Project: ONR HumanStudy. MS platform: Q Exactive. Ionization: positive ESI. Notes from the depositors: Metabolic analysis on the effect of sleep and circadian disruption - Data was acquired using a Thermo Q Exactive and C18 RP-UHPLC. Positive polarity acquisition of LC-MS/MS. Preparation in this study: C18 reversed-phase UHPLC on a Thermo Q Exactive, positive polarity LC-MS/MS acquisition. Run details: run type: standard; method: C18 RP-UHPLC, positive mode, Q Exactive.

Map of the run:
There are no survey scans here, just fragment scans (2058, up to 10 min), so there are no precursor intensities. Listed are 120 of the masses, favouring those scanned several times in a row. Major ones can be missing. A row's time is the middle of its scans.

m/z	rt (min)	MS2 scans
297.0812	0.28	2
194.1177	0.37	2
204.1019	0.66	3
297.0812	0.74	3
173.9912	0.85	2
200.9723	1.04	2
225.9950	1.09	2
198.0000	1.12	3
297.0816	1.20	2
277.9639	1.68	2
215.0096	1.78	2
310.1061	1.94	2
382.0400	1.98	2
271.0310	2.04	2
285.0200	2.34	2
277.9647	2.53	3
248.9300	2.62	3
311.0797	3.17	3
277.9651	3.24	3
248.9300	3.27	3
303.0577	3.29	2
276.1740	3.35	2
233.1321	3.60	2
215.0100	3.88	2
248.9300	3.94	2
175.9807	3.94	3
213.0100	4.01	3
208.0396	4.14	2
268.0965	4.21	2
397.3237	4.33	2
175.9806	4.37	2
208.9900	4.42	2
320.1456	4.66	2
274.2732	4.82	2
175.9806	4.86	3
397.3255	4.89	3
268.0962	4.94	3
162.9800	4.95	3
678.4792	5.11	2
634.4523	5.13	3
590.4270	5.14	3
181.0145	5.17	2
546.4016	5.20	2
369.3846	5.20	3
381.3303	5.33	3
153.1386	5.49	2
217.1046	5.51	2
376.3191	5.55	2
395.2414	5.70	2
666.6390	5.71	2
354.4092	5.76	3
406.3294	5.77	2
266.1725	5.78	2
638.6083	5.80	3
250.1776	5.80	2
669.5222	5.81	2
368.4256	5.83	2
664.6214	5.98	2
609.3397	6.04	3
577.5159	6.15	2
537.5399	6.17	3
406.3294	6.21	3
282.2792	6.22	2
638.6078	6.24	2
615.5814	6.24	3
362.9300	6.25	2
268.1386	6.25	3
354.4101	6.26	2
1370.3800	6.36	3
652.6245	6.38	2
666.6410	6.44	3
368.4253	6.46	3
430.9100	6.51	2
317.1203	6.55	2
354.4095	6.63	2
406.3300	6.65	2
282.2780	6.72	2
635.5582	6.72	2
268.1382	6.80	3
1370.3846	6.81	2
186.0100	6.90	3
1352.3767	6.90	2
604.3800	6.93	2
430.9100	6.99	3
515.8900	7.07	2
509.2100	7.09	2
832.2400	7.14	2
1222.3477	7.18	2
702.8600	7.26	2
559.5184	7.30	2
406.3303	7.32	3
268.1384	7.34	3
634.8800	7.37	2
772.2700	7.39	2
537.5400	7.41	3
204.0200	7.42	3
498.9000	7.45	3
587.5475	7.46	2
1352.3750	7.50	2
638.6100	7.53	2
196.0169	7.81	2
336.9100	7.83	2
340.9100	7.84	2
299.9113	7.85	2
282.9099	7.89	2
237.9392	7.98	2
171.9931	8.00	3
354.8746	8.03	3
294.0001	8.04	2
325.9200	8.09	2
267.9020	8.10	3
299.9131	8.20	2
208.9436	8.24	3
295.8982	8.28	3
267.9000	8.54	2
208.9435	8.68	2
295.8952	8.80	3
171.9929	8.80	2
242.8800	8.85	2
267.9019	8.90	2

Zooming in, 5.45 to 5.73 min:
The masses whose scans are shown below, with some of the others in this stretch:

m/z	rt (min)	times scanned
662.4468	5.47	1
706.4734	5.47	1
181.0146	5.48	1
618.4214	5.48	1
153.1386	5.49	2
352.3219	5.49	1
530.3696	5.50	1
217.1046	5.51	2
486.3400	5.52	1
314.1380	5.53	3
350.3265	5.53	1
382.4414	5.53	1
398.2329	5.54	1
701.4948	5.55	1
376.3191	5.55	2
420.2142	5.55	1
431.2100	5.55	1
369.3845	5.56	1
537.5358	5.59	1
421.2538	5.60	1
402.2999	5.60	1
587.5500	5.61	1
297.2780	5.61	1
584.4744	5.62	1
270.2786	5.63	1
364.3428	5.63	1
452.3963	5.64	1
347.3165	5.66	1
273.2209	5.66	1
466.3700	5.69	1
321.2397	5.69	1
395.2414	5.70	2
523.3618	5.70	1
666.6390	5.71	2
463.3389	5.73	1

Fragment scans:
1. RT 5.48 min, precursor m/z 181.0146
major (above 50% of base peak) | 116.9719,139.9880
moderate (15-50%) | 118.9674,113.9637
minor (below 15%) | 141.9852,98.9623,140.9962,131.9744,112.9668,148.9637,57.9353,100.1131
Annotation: Reads as inorganic or metal-containing ion.

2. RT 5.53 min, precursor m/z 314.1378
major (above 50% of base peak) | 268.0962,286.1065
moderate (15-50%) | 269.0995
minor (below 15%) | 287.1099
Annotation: C18H19NO4, seen as [M+H]+; assigned to Coumarin 314, CCOC(=O)c1cc2cc3c4c(c2oc1=O)CCCN4CCC3. Likely class: Coumarins and derivatives.
Fragment ions:
  m/z 268.0962 C16H14NO3+ loss of C2H6O
  m/z 286.1065 C16H16NO4+ loss of C2H4
Ranked candidates for C18H19NO4 [M+H]+:
  Coumarin 314, CCOC(=O)c1cc2cc3c4c(c2oc1=O)CCCN4CCC3: 0.94
  not listed: 0.06

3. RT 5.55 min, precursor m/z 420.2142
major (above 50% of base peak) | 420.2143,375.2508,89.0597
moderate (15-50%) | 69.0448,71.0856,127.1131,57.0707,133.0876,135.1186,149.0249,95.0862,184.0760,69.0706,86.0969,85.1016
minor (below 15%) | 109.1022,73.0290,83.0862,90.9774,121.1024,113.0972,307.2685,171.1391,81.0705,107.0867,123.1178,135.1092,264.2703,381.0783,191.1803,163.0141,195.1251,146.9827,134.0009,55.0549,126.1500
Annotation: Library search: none. Formula: undetermined.

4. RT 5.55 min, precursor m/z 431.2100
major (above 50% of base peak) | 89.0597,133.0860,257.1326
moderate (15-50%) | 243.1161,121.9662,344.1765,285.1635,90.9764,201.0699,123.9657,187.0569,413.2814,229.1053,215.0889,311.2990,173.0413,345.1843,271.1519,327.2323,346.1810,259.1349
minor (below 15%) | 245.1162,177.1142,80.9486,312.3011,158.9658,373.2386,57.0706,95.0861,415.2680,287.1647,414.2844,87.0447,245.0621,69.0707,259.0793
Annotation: Best ion formula, uncertain: C18H31N4O8+. The call may need more than this one scan.
Fragment ions:
  m/z 57.0706 C4H9+
  m/z 69.0707 C5H9+
  m/z 87.0447 C4H7O2+
  m/z 89.0597 C4H9O2+
  m/z 95.0861 C7H11+
  m/z 133.0860 C6H13O3+
  m/z 173.0413 C2H9N2O7+
  m/z 177.1142 C9H13N4+
  m/z 187.0569 C3H11N2O7+
  m/z 201.0699 C16H9+
  m/z 215.0889 C5H15N2O7+
  m/z 229.1053 C9H15N3O4+•
  m/z 245.1162 C15H17O3+
  m/z 257.1326 C8H21N2O7+ loss of C10H10N2O

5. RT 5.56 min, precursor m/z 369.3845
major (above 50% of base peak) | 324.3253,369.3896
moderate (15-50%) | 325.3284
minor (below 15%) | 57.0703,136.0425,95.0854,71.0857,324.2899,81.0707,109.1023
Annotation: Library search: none. Ranked ion formulas (unconfirmed): C23H49N2O+ 0.20.

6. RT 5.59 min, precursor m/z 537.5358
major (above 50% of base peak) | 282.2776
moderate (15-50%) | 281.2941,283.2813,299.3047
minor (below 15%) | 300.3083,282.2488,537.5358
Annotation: Tentatively N-[2-(hexadecanoylamino)ethyl]hexadecanamide, CCCCCCCCCCCCCCCC(=O)NCCNC(=O)CCCCCCCCCCCCCCC or a related isomer (C34H68N2O2, [M+H]+). Likely class: Fatty Acyls.
Fragment ions:
  m/z 281.2941 C18H37N2+
  m/z 282.2776 C18H36NO+
  m/z 299.3047 C18H39N2O+
  m/z 537.5358 precursor

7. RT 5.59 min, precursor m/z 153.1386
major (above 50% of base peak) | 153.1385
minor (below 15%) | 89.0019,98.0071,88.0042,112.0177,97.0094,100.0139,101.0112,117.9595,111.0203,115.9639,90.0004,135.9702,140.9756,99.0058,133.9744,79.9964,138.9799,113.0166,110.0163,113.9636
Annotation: Best ion formula, uncertain: C9H17N2+. This ion alone may not settle the call.

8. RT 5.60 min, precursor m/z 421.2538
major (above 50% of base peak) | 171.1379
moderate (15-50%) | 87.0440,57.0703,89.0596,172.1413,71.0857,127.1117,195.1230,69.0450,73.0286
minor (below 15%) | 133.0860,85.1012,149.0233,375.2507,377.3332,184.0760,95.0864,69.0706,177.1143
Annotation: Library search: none. Ranked ion formulas (unconfirmed): C19H37N2O8+ 0.42. Mass differences fit CH2O2 to 375.2507.

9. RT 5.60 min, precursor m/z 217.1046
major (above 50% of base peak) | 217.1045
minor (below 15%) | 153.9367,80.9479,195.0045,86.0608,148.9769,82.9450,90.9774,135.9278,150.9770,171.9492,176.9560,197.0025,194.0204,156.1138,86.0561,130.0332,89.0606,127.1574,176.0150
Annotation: Reads as inorganic or metal-containing ion. A better scan would help confirm this.

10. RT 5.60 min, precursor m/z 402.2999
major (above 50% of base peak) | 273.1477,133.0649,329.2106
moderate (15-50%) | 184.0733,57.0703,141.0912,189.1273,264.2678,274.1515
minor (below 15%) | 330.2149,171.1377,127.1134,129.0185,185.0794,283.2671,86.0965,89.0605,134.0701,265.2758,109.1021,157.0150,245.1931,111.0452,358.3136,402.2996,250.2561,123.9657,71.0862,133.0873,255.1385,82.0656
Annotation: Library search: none. Ranked ion formulas (unconfirmed): C25H40NO3+ 0.64. The first would be C25H39NO3 as [M+H]+. If C25H40NO3+: fragment formulas: 329.2106 C21H29O3+, 273.1477 C17H21O3+, 264.2678 C18H34N+, 189.1273 C13H17O+, 171.1377 C10H19O2+, 141.0912 C8H13O2+, 133.0649 C9H9O+, 111.0452 C6H7O2+, 109.1021 C8H13+, 86.0965 C5H12N+, 82.0656 C5H8N+, 71.0862 C5H11+, 57.0703 C4H9+.

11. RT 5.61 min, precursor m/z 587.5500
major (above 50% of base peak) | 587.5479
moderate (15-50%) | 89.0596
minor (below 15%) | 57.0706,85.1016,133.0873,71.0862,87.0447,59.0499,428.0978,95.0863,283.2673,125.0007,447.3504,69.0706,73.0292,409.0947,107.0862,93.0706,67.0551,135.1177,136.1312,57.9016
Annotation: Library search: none. Formula: undetermined.

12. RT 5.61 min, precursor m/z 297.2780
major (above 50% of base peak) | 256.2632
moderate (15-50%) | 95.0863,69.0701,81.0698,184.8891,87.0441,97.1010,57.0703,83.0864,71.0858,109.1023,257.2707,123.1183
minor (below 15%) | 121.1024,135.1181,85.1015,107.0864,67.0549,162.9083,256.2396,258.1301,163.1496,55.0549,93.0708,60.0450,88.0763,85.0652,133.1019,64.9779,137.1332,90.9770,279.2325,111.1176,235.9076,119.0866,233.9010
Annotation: The ion is C19H37O2+. Likely class: Fatty Acyls.
Fragment ions:
  m/z 55.0549 C4H7+
  m/z 57.0703 C4H9+
  m/z 67.0549 C5H7+
  m/z 69.0701 C5H9+
  m/z 71.0858 C5H11+
  m/z 81.0698 C6H9+
  m/z 83.0864 C6H11+
  m/z 85.0652 C5H9O+
  m/z 85.1015 C6H13+
  m/z 87.0441 C4H7O2+
  m/z 93.0708 C7H9+
  m/z 95.0863 C7H11+
  m/z 97.1010 C7H13+
  m/z 107.0864 C8H11+
  m/z 109.1023 C8H13+ loss of C11H24O2
  m/z 111.1176 C8H15+ loss of C11H22O2
  m/z 119.0866 C9H11+
  m/z 133.1019 C10H13+
  m/z 137.1332 C10H17+ loss of C9H20O2

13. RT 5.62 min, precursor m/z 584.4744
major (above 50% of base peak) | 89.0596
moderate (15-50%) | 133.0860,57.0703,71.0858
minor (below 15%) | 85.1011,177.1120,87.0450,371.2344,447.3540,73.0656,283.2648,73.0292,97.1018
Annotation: Tentatively CCCCCCCCCCCCCCOCCOCCOCCOCCOCCOCCOCCOCCO or a related isomer (C30H62O9, [M+NH4]+). Likely class: Organooxygen compounds.
Fragment ions:
  m/z 57.0703 C4H9+
  m/z 71.0858 C5H11+
  m/z 73.0292 C3H5O2+
  m/z 73.0656 C4H9O+
  m/z 85.1011 C6H13+
  m/z 87.0450 C4H7O2+
  m/z 89.0596 C4H9O2+
  m/z 97.1018 C7H13+
  m/z 133.0860 C6H13O3+
  m/z 177.1120 C8H17O4+
  m/z 283.2648 C18H35O2+

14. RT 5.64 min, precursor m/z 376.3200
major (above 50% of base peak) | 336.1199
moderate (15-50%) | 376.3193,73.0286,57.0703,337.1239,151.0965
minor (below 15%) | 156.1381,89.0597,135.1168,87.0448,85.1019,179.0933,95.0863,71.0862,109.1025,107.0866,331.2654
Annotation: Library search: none. Formula: undetermined.

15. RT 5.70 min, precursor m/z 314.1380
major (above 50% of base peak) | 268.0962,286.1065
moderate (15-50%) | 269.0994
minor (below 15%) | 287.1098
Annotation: C18H19NO4, seen as [M+H]+; assigned to Coumarin 314, CCOC(=O)c1cc2cc3c4c(c2oc1=O)CCCN4CCC3. Likely class: Coumarins and derivatives.
Fragment ions:
  m/z 268.0962 C16H14NO3+ loss of C2H6O
  m/z 286.1065 C16H16NO4+ loss of C2H4
Ranked candidates for C18H19NO4 [M+H]+:
  Coumarin 314, CCOC(=O)c1cc2cc3c4c(c2oc1=O)CCCN4CCC3: 0.93
  not listed: 0.07

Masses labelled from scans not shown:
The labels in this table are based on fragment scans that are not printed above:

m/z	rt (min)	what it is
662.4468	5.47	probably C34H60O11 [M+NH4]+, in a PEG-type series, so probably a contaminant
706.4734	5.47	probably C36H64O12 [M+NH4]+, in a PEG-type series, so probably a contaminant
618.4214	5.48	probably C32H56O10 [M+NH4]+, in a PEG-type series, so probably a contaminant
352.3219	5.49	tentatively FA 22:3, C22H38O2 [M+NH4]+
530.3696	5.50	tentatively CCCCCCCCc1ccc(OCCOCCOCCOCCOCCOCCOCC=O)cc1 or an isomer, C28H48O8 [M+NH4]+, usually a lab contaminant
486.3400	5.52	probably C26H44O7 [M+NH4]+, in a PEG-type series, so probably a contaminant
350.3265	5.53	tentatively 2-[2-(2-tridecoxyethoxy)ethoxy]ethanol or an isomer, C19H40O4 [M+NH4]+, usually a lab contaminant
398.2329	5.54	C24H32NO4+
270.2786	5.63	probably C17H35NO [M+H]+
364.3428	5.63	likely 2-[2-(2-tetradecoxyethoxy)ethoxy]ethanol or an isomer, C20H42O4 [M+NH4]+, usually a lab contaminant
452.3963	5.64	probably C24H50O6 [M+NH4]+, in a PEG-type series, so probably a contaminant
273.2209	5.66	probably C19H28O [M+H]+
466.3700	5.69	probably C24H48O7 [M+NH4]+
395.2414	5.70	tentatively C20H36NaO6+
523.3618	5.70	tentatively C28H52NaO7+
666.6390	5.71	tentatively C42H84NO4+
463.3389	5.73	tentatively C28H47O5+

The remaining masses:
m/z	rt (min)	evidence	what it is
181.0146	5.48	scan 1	probably an inorganic or metal-containing ion
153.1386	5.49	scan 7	tentatively C9H17N2+
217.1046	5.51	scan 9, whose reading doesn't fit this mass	unassigned
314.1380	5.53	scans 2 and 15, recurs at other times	Coumarin 314, C18H19NO4 [M+H]+, usually a lab contaminant (perhaps background, or a peak's tail)
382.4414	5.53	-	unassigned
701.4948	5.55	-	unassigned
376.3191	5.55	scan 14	unassigned
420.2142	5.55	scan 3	unassigned
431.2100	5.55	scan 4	tentatively C18H31N4O8+
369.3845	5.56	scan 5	unassigned
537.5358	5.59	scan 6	tentatively N-[2-(hexadecanoylamino)ethyl]hexadecanamide or an isomer, C34H68N2O2 [M+H]+, usually a lab contaminant
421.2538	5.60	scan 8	unassigned
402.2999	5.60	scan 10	unassigned
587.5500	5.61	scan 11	unassigned
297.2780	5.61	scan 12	C19H37O2+
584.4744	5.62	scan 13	tentatively CCCCCCCCCCCCCCOCCOCCOCCOCCOCCOCCOCCOCCO or an isomer, C30H62O9 [M+NH4]+, usually a lab contaminant
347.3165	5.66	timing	probably [M+H]+ of the molecule that gives 364.3428 (likely 2-[2-(2-tetradecoxyethoxy)ethoxy]ethanol or an isomer), usually a lab contaminant
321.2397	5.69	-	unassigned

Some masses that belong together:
- At 5.63 min, 2 masses probably come from one molecule, likely 2-[2-(2-tetradecoxyethoxy)ethoxy]ethanol or an isomer (C20H42O4), usually a lab contaminant: 364.3428 [M+NH4]+ and 347.3165 [M+H]+.